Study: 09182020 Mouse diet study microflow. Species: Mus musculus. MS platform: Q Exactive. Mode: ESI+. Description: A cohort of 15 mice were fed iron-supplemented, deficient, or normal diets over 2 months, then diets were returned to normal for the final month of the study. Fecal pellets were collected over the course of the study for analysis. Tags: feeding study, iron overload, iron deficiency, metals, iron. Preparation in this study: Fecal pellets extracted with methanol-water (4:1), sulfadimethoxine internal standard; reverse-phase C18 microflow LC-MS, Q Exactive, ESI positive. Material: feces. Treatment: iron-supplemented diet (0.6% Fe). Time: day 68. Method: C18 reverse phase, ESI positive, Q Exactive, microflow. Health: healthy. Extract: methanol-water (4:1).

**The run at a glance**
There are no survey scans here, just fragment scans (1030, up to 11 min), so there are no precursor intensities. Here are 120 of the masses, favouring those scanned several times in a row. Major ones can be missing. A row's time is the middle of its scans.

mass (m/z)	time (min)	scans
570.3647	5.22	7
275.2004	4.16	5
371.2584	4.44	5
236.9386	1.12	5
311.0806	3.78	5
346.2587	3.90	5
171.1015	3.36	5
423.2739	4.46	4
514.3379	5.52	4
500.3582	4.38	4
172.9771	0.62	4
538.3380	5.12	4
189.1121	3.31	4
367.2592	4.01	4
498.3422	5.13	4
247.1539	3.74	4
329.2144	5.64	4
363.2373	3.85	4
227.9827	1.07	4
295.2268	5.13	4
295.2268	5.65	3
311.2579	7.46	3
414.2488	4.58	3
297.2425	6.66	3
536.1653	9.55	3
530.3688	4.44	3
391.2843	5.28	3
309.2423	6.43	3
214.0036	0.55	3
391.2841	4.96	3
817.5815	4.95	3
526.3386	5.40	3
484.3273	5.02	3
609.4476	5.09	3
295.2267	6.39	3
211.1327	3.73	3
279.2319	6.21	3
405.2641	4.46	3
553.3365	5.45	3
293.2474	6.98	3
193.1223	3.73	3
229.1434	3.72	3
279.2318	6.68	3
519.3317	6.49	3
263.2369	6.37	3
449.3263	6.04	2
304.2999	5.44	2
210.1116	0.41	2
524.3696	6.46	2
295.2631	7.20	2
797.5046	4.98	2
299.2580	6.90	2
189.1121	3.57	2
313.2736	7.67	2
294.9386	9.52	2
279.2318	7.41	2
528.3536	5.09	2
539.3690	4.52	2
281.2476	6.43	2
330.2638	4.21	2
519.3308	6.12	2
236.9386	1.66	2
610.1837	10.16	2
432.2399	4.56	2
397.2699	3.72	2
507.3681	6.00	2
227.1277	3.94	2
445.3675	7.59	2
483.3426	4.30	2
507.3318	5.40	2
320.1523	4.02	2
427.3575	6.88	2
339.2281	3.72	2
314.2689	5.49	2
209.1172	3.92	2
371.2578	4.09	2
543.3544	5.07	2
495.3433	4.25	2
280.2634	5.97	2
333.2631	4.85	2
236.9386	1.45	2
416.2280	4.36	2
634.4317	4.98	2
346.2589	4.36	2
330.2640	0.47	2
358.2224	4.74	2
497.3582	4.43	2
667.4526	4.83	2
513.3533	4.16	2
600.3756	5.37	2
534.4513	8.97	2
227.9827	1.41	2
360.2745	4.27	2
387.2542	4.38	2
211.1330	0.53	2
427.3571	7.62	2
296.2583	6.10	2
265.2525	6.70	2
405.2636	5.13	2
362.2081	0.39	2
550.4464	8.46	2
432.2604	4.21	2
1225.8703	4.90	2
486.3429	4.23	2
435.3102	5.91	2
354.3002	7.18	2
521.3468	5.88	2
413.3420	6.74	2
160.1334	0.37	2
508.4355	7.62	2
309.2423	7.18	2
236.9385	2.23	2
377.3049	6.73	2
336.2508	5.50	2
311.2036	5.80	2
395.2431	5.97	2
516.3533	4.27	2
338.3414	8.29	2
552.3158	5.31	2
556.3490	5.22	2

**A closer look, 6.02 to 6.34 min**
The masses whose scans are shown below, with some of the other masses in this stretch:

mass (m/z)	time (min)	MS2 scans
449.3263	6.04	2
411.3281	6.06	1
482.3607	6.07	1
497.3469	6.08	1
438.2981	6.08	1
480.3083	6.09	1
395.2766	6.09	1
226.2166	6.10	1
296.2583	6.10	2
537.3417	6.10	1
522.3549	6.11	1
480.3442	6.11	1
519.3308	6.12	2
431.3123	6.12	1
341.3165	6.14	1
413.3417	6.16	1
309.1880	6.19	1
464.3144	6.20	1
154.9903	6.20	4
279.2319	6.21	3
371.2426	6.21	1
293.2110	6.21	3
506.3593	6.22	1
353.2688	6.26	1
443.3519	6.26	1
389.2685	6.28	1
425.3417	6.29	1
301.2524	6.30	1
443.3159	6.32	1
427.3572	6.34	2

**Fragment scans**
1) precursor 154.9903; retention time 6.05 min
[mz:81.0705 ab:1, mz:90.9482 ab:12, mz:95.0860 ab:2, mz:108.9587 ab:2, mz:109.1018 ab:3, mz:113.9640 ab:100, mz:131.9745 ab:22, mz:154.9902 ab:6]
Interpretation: Reads as inorganic or metal-containing ion. Confidence 0.80.

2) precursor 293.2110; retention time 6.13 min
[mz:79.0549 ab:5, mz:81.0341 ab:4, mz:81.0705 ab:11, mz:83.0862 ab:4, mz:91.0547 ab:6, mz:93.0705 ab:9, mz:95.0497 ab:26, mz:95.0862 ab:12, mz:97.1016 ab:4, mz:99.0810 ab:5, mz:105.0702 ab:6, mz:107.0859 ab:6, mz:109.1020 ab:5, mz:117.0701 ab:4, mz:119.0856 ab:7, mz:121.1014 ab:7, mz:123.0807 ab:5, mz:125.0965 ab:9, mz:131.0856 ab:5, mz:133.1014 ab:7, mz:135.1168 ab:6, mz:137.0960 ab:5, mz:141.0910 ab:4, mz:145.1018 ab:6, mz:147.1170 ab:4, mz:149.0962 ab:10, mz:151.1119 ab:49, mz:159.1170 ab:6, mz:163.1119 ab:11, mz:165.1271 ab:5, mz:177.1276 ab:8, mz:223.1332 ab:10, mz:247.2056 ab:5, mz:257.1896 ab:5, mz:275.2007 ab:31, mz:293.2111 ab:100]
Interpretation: Ion formula C18H29O3+; adduct and structure open. Confidence 1.00.
Assigned peaks:
m/z 79.0549 C6H7+
m/z 81.0341 C5H5O+
m/z 81.0705 C6H9+
m/z 83.0862 C6H11+
m/z 91.0547 C7H7+
m/z 93.0705 C7H9+
m/z 95.0497 C6H7O+
m/z 95.0862 C7H11+
m/z 97.1016 C7H13+
m/z 99.0810 C6H11O+
m/z 105.0702 C8H9+
m/z 107.0859 C8H11+
m/z 109.1020 C8H13+
m/z 117.0701 C9H9+
m/z 119.0856 C9H11+
m/z 123.0807 C8H11O+
m/z 125.0965 C8H13O+
m/z 131.0856 C10H11+
m/z 137.0960 C9H13O+
m/z 141.0910 C8H13O2+
m/z 145.1018 C11H13+
m/z 149.0962 C10H13O+
m/z 151.1119 C10H15O+
m/z 159.1170 C12H15+
m/z 163.1119 C11H15O+
m/z 165.1271 C11H17O+
m/z 177.1276 C12H17O+
m/z 223.1332 C13H19O3+ (loss of C5H10)
m/z 247.2056 C17H27O+ (loss of CH2O2)
m/z 275.2007 C18H27O2+ (loss of H2O)
m/z 293.2111 C18H29O3+ precursor

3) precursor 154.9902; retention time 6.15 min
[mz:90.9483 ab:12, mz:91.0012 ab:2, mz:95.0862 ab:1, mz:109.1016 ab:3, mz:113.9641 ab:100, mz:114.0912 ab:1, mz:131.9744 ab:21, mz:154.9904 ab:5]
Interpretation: Likely iron adduct ion: FeC4H7N2O+. Confidence 0.86.

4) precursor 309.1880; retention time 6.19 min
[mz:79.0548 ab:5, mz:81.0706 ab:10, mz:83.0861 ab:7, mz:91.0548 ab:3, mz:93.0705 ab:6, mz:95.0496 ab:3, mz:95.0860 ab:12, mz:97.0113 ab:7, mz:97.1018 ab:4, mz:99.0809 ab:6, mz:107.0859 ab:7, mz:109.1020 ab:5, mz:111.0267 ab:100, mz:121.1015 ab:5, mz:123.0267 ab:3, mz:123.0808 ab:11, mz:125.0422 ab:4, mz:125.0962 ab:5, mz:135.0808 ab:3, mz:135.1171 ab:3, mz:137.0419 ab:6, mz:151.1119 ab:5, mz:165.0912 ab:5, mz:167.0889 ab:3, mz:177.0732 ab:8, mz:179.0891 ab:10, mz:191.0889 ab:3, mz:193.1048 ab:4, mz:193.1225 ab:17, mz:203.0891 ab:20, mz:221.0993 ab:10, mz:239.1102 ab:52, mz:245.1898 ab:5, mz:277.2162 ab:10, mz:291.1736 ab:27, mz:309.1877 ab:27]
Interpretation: Candidate ion formulas, none certain: C18H29O2S+ 0.92. If C18H29O2S+: fragment formulas: 277.2162 C18H29O2+, 245.1898 C17H25O+, 239.1102 C13H19O2S+, 221.0993 C13H17OS+, 193.1225 C12H17O2+, 179.0891 C11H15S+, 177.0732 C11H13S+, 165.0912 C10H13O2+, 151.1119 C10H15O+, 137.0419 C8H9S+, 125.0962 C8H13O+, 123.0808 C8H11O+, 111.0267 C6H7S+, 109.1020 C8H13+, 107.0859 C8H11+, 99.0809 C6H11O+, 97.1018 C7H13+, 97.0113 C5H5S+, 95.0860 C7H11+, 93.0705 C7H9+, 83.0861 C6H11+, 81.0706 C6H9+, 79.0548 C6H7+.

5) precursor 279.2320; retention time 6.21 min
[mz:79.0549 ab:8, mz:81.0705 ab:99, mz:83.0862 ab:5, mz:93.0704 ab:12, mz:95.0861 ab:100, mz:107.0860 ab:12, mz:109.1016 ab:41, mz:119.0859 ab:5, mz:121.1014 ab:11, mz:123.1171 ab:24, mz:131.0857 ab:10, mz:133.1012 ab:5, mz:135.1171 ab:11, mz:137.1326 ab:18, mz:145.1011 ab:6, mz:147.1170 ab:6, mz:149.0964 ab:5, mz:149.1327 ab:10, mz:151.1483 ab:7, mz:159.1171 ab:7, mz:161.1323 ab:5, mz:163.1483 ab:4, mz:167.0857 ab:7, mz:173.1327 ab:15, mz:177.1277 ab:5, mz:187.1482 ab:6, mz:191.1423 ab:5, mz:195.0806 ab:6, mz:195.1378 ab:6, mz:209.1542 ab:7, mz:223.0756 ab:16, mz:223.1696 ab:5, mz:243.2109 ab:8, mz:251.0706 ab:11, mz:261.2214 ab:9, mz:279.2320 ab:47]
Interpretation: [M+H]+ of FA 18:3, C18H30O2; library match, given at the level the spectrum supports.
Assigned peaks:
m/z 79.0549 C6H7+
m/z 81.0705 C6H9+
m/z 83.0862 C6H11+
m/z 93.0704 C7H9+
m/z 95.0861 C7H11+
m/z 107.0860 C8H11+
m/z 109.1016 C8H13+
m/z 119.0859 C9H11+
m/z 123.1171 C9H15+
m/z 131.0857 C10H11+
m/z 137.1326 C10H17+
m/z 145.1011 C11H13+
m/z 149.0964 C10H13O+
m/z 149.1327 C11H17+
m/z 151.1483 C11H19+
m/z 161.1323 C12H17+
m/z 163.1483 C12H19+
m/z 177.1277 C12H17O+
m/z 195.1378 C12H19O2+ (loss of C6H12)
m/z 209.1542 C13H21O2+ (loss of C5H10)
m/z 223.1696 C14H23O2+ (loss of C4H8)
m/z 243.2109 C18H27+ (loss of 2 H2O)
m/z 261.2214 C18H29O+ (loss of H2O)
m/z 279.2320 C18H31O2+ precursor

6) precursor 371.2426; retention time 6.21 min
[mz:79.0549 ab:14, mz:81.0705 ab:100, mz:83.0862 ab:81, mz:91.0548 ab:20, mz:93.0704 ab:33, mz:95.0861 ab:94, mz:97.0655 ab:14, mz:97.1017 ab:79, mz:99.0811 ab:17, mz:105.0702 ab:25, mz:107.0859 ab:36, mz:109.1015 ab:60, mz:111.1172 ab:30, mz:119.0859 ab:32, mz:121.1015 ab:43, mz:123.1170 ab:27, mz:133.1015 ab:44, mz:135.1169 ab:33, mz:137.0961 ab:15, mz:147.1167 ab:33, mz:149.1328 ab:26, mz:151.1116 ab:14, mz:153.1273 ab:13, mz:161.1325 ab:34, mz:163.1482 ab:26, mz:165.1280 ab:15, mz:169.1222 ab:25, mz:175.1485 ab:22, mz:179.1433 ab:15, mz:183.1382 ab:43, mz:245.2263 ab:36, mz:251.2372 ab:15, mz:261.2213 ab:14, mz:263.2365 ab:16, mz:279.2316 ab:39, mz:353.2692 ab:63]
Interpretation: Candidate ion formulas, none certain: C20H35O6+ 0.70. If right, neutral C20H34O6, [M+H]+. If C20H35O6+: assigned ions: 261.2213 C18H29O+, 251.2372 C17H31O+, 245.2263 C18H29+, 183.1382 C11H19O2+, 179.1433 C12H19O+, 175.1485 C13H19+, 169.1222 C10H17O2+, 165.1280 C11H17O+, 163.1482 C12H19+, 161.1325 C12H17+, 153.1273 C10H17O+, 151.1116 C10H15O+, 149.1328 C11H17+, 137.0961 C9H13O+, 123.1170 C9H15+, 119.0859 C9H11+, 111.1172 C8H15+, 109.1015 C8H13+, 107.0859 C8H11+, 105.0702 C8H9+, 99.0811 C6H11O+, 97.1017 C7H13+, 97.0655 C6H9O+, 95.0861 C7H11+, 93.0704 C7H9+, 91.0548 C7H7+, 83.0862 C6H11+, 81.0705 C6H9+, 79.0549 C6H7+.

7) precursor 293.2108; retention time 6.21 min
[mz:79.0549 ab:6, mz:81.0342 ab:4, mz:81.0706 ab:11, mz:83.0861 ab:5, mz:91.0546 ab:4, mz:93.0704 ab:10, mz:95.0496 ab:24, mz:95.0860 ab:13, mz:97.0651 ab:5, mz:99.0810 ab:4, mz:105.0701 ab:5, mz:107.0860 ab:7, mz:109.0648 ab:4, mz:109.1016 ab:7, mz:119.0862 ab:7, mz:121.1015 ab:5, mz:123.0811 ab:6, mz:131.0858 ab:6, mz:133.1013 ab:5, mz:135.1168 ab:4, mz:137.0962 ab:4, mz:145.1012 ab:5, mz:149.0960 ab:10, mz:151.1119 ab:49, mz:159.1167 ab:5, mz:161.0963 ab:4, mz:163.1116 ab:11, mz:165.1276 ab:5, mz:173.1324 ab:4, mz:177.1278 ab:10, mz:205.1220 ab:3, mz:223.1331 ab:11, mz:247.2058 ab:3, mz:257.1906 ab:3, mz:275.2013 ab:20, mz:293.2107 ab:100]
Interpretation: Ion formula C18H29O3+; adduct and structure open. Confidence 1.00.
Assigned peaks:
m/z 79.0549 C6H7+
m/z 81.0342 C5H5O+
m/z 81.0706 C6H9+
m/z 83.0861 C6H11+
m/z 91.0546 C7H7+
m/z 93.0704 C7H9+
m/z 95.0496 C6H7O+
m/z 95.0860 C7H11+
m/z 97.0651 C6H9O+
m/z 99.0810 C6H11O+
m/z 105.0701 C8H9+
m/z 107.0860 C8H11+
m/z 109.0648 C7H9O+
m/z 109.1016 C8H13+
m/z 119.0862 C9H11+
m/z 123.0811 C8H11O+
m/z 131.0858 C10H11+
m/z 137.0962 C9H13O+
m/z 145.1012 C11H13+
m/z 149.0960 C10H13O+
m/z 151.1119 C10H15O+
m/z 159.1167 C12H15+
m/z 161.0963 C11H13O+
m/z 163.1116 C11H15O+
m/z 165.1276 C11H17O+
m/z 173.1324 C13H17+
m/z 177.1278 C12H17O+
m/z 205.1220 C13H17O2+ (loss of C5H12O)
m/z 223.1331 C13H19O3+ (loss of C5H10)
m/z 247.2058 C17H27O+ (loss of CH2O2)
m/z 257.1906 C18H25O+ (loss of 2 H2O)
m/z 275.2013 C18H27O2+ (loss of H2O)
m/z 293.2107 C18H29O3+ precursor

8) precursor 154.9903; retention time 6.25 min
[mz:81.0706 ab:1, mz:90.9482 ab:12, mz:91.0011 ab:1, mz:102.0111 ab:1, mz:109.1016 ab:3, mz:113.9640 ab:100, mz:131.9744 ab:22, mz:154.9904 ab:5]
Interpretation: Likely iron adduct ion: FeC4H7N2O+. Confidence 0.86.

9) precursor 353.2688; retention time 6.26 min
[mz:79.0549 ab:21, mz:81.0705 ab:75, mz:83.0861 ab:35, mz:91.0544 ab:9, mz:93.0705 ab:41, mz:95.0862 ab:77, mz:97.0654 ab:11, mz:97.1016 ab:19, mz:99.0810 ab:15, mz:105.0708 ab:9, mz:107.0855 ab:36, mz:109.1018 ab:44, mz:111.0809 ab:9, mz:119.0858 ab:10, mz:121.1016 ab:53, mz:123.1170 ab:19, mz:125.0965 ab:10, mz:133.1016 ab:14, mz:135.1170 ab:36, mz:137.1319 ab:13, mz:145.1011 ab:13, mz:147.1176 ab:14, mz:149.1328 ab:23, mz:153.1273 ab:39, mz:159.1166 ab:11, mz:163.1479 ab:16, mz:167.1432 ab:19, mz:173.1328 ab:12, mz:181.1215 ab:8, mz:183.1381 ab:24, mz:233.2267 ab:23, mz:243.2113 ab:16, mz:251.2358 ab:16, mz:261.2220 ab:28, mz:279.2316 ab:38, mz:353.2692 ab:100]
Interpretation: Ion formula C21H37O4+; adduct and structure open. Confidence 1.00.
Assigned peaks:
m/z 79.0549 C6H7+
m/z 81.0705 C6H9+
m/z 83.0861 C6H11+
m/z 91.0544 C7H7+
m/z 93.0705 C7H9+
m/z 95.0862 C7H11+
m/z 97.0654 C6H9O+
m/z 97.1016 C7H13+
m/z 99.0810 C6H11O+
m/z 105.0708 C8H9+
m/z 107.0855 C8H11+
m/z 109.1018 C8H13+
m/z 111.0809 C7H11O+
m/z 119.0858 C9H11+
m/z 123.1170 C9H15+
m/z 125.0965 C8H13O+
m/z 145.1011 C11H13+
m/z 149.1328 C11H17+
m/z 153.1273 C10H17O+
m/z 159.1166 C12H15+
m/z 163.1479 C12H19+
m/z 167.1432 C11H19O+
m/z 173.1328 C13H17+
m/z 183.1381 C11H19O2+
m/z 233.2267 C17H29+
m/z 243.2113 C18H27+
m/z 261.2220 C18H29O+ (loss of C3H8O3)
m/z 353.2692 C21H37O4+ precursor

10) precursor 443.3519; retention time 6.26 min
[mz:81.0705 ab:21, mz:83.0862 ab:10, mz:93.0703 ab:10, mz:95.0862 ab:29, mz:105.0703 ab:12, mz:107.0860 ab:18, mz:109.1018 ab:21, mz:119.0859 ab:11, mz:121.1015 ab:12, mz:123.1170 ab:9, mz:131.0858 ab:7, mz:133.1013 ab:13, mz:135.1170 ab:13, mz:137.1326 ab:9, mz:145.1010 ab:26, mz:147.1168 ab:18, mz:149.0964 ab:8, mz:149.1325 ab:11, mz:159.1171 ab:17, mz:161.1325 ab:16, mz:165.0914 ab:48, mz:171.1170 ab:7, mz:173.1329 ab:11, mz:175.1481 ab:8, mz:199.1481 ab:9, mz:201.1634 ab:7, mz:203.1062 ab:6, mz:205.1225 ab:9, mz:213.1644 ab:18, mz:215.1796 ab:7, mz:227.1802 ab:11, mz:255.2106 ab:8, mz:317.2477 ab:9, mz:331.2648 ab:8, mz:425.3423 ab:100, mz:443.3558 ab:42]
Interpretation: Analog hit: 7alpha-Hydroxycholesterol | CC(C)CCCC(C)C1CCC2C3C(O)C=C4CC(O)CCC4(C)C3CCC12C | [M+H-H2O]+ | delta +58.0055 | +C2H2O2. That gives C29H47O3+. Treat the relationship as a lead only.
Assigned peaks:
m/z 81.0705 C6H9+
m/z 83.0862 C6H11+
m/z 93.0703 C7H9+
m/z 95.0862 C7H11+
m/z 105.0703 C8H9+
m/z 107.0860 C8H11+
m/z 109.1018 C8H13+
m/z 119.0859 C9H11+
m/z 123.1170 C9H15+
m/z 131.0858 C10H11+
m/z 137.1326 C10H17+
m/z 145.1010 C11H13+
m/z 149.1325 C11H17+
m/z 159.1171 C12H15+
m/z 161.1325 C12H17+
m/z 165.0914 C10H13O2+
m/z 171.1170 C13H15+
m/z 173.1329 C13H17+
m/z 175.1481 C13H19+
m/z 199.1481 C15H19+
m/z 205.1225 C13H17O2+
m/z 213.1644 C16H21+
m/z 215.1796 C16H23+
m/z 227.1802 C17H23+
m/z 255.2106 C19H27+
m/z 425.3423 C29H45O2+ (loss of H2O)
m/z 443.3558 C29H47O3+ precursor

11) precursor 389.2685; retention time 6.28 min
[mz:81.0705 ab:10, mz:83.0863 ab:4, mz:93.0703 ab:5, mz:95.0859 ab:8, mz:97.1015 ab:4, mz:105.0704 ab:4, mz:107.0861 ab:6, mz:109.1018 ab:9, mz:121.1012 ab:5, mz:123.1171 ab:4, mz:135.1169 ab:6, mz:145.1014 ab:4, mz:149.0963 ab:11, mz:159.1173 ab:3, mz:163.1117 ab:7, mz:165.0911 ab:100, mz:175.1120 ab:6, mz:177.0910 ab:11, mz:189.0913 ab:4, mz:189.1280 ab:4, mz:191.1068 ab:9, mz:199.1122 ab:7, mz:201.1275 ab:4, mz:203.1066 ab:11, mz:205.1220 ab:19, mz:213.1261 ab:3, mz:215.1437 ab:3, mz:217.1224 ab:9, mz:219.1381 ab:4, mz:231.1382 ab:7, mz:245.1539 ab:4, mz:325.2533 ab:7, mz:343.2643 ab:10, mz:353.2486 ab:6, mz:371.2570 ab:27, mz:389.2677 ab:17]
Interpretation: Ion formula C24H37O4+; adduct and structure open. Confidence 1.00. Class: Prenol lipids.
Assigned peaks:
m/z 81.0705 C6H9+
m/z 93.0703 C7H9+
m/z 95.0859 C7H11+
m/z 97.1015 C7H13+
m/z 107.0861 C8H11+
m/z 109.1018 C8H13+
m/z 145.1014 C11H13+
m/z 149.0963 C10H13O+
m/z 163.1117 C11H15O+
m/z 165.0911 C10H13O2+
m/z 175.1120 C12H15O+
m/z 177.0910 C11H13O2+
m/z 191.1068 C12H15O2+
m/z 199.1122 C14H15O+
m/z 201.1275 C14H17O+
m/z 203.1066 C13H15O2+
m/z 217.1224 C14H17O2+
m/z 219.1381 C14H19O2+
m/z 231.1382 C15H19O2+
m/z 325.2533 C23H33O+ (loss of CH2O2 + H2O)
m/z 343.2643 C23H35O2+ (loss of CH2O2)
m/z 353.2486 C24H33O2+ (loss of 2 H2O)
m/z 389.2677 C24H37O4+ precursor

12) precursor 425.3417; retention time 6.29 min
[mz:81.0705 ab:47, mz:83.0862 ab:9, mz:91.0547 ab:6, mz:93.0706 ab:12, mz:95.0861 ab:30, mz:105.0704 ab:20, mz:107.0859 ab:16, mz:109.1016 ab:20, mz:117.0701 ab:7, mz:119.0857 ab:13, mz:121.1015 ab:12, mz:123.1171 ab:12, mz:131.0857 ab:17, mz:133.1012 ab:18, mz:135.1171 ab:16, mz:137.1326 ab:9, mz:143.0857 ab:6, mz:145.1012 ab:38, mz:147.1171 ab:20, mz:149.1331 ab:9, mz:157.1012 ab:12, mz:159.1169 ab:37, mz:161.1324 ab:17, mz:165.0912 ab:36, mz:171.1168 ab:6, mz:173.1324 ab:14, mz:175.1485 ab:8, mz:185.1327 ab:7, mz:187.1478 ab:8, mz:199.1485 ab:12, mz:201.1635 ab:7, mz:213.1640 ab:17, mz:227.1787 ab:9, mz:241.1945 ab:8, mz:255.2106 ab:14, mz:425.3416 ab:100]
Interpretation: Ion formula C29H45O2+; adduct and structure open. Confidence 1.00. Class: Steroids and steroid derivatives.
Assigned peaks:
m/z 81.0705 C6H9+
m/z 83.0862 C6H11+
m/z 91.0547 C7H7+
m/z 93.0706 C7H9+
m/z 95.0861 C7H11+
m/z 105.0704 C8H9+
m/z 107.0859 C8H11+
m/z 109.1016 C8H13+
m/z 117.0701 C9H9+
m/z 119.0857 C9H11+
m/z 123.1171 C9H15+
m/z 131.0857 C10H11+
m/z 137.1326 C10H17+
m/z 143.0857 C11H11+
m/z 145.1012 C11H13+
m/z 149.1331 C11H17+
m/z 157.1012 C12H13+
m/z 159.1169 C12H15+
m/z 161.1324 C12H17+
m/z 165.0912 C10H13O2+
m/z 171.1168 C13H15+
m/z 173.1324 C13H17+
m/z 175.1485 C13H19+
m/z 185.1327 C14H17+
m/z 187.1478 C14H19+
m/z 199.1485 C15H19+
m/z 201.1635 C15H21+
m/z 213.1640 C16H21+
m/z 255.2106 C19H27+
m/z 425.3416 C29H45O2+ precursor

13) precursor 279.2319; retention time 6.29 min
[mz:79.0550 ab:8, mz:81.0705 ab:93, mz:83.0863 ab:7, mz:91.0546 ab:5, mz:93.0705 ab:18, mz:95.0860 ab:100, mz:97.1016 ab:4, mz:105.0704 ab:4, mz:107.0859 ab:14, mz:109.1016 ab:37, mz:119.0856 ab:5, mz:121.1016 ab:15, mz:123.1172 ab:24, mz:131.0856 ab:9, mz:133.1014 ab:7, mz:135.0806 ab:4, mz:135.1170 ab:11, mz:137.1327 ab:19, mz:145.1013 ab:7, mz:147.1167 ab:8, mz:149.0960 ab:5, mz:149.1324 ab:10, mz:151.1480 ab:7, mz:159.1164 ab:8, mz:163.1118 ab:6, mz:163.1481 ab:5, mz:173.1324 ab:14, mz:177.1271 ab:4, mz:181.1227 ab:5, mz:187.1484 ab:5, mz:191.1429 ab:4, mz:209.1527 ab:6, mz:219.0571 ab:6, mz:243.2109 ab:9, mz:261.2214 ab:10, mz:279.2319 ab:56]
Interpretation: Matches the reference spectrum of FA 18:3: C18H30O2, ion [M+H]+.
Assigned peaks:
m/z 79.0550 C6H7+
m/z 81.0705 C6H9+
m/z 83.0863 C6H11+
m/z 91.0546 C7H7+
m/z 93.0705 C7H9+
m/z 95.0860 C7H11+
m/z 97.1016 C7H13+
m/z 105.0704 C8H9+
m/z 107.0859 C8H11+
m/z 109.1016 C8H13+
m/z 119.0856 C9H11+
m/z 123.1172 C9H15+
m/z 131.0856 C10H11+
m/z 137.1327 C10H17+
m/z 145.1013 C11H13+
m/z 149.0960 C10H13O+
m/z 149.1324 C11H17+
m/z 151.1480 C11H19+
m/z 163.1118 C11H15O+
m/z 163.1481 C12H19+
m/z 177.1271 C12H17O+
m/z 181.1227 C11H17O2+ (loss of C7H14)
m/z 191.1429 C13H19O+ (loss of C5H12O)
m/z 243.2109 C18H27+ (loss of 2 H2O)
m/z 261.2214 C18H29O+ (loss of H2O)
m/z 279.2319 C18H31O2+ precursor

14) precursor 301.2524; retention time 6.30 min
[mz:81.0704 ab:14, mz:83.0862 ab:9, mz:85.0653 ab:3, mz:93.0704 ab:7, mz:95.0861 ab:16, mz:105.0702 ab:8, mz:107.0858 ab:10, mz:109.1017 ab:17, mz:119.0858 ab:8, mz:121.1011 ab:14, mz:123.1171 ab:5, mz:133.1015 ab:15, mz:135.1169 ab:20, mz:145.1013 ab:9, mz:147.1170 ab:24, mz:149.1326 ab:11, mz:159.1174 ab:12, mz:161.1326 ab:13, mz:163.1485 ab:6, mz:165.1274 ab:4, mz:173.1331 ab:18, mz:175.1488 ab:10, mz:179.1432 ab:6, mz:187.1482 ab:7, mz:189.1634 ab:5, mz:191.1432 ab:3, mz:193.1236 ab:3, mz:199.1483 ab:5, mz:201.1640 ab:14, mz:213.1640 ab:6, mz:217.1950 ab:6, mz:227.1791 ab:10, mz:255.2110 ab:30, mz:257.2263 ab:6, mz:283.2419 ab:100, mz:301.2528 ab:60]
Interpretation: Ion formula C21H33O+; adduct and structure open. Confidence 1.00. Class: Steroids and steroid derivatives.
Assigned peaks:
m/z 81.0704 C6H9+
m/z 83.0862 C6H11+
m/z 93.0704 C7H9+
m/z 95.0861 C7H11+
m/z 105.0702 C8H9+
m/z 107.0858 C8H11+
m/z 109.1017 C8H13+
m/z 119.0858 C9H11+
m/z 123.1171 C9H15+
m/z 145.1013 C11H13+
m/z 149.1326 C11H17+
m/z 159.1174 C12H15+
m/z 161.1326 C12H17+
m/z 163.1485 C12H19+
m/z 165.1274 C11H17O+
m/z 173.1331 C13H17+
m/z 175.1488 C13H19+
m/z 179.1432 C12H19O+
m/z 187.1482 C14H19+
m/z 189.1634 C14H21+
m/z 199.1483 C15H19+
m/z 201.1640 C15H21+
m/z 213.1640 C16H21+ (loss of C5H12O)
m/z 217.1950 C16H25+ (loss of C5H8O)
m/z 255.2110 C19H27+ (loss of C2H6O)
m/z 257.2263 C19H29+ (loss of C2H4O)
m/z 301.2528 C21H33O+ precursor

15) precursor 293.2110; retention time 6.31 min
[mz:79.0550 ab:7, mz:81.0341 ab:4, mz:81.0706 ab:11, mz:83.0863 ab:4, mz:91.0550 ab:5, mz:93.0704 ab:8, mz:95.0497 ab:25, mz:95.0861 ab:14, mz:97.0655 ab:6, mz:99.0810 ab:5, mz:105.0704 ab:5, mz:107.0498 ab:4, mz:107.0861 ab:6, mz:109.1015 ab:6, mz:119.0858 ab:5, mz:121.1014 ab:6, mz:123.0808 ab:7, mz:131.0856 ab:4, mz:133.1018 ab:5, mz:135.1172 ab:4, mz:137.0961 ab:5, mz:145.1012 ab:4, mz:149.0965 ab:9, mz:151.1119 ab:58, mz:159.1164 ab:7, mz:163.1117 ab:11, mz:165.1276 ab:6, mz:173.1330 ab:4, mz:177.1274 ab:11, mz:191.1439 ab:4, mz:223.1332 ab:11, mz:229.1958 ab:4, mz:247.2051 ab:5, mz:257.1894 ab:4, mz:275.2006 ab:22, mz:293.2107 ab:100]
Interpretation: Ion formula C18H29O3+; adduct and structure open. Confidence 1.00.
Assigned peaks:
m/z 79.0550 C6H7+
m/z 81.0341 C5H5O+
m/z 81.0706 C6H9+
m/z 83.0863 C6H11+
m/z 91.0550 C7H7+
m/z 93.0704 C7H9+
m/z 95.0497 C6H7O+
m/z 95.0861 C7H11+
m/z 97.0655 C6H9O+
m/z 99.0810 C6H11O+
m/z 105.0704 C8H9+
m/z 107.0498 C7H7O+
m/z 107.0861 C8H11+
m/z 109.1015 C8H13+
m/z 119.0858 C9H11+
m/z 123.0808 C8H11O+
m/z 131.0856 C10H11+
m/z 137.0961 C9H13O+
m/z 145.1012 C11H13+
m/z 149.0965 C10H13O+
m/z 151.1119 C10H15O+
m/z 159.1164 C12H15+
m/z 163.1117 C11H15O+
m/z 165.1276 C11H17O+
m/z 173.1330 C13H17+
m/z 177.1274 C12H17O+
m/z 191.1439 C13H19O+
m/z 223.1332 C13H19O3+ (loss of C5H10)
m/z 229.1958 C17H25+ (loss of CH2O2 + H2O)
m/z 275.2006 C18H27O2+ (loss of H2O)
m/z 293.2107 C18H29O3+ precursor

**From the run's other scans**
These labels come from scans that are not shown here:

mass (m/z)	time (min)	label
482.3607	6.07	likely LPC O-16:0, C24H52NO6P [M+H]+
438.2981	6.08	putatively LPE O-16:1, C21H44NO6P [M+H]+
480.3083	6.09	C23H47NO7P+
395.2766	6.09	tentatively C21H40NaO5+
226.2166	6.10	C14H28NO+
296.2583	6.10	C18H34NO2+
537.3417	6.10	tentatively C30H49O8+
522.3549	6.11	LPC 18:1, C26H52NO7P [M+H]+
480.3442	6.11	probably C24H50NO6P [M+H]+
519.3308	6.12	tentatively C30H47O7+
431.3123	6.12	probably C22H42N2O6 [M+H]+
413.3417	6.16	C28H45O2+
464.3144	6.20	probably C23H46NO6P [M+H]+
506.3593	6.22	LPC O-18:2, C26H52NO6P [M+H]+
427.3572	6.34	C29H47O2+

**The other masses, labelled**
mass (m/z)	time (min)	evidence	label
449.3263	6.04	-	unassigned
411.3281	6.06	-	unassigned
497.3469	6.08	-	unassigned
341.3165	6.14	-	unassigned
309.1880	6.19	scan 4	unassigned
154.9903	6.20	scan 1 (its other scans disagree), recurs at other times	probably an inorganic or metal-containing ion (perhaps background, or a peak's tail)
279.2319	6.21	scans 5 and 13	putatively FA 18:3, C18H30O2 [M+H]+
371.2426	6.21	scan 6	unassigned
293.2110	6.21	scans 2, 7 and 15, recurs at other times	C18H29O3+ (perhaps background, or a peak's tail)
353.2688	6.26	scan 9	C21H37O4+
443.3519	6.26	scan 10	C29H47O3+
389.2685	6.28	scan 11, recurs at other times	C24H37O4+ (perhaps background, or a peak's tail)
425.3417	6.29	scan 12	C29H45O2+
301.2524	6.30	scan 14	C21H33O+
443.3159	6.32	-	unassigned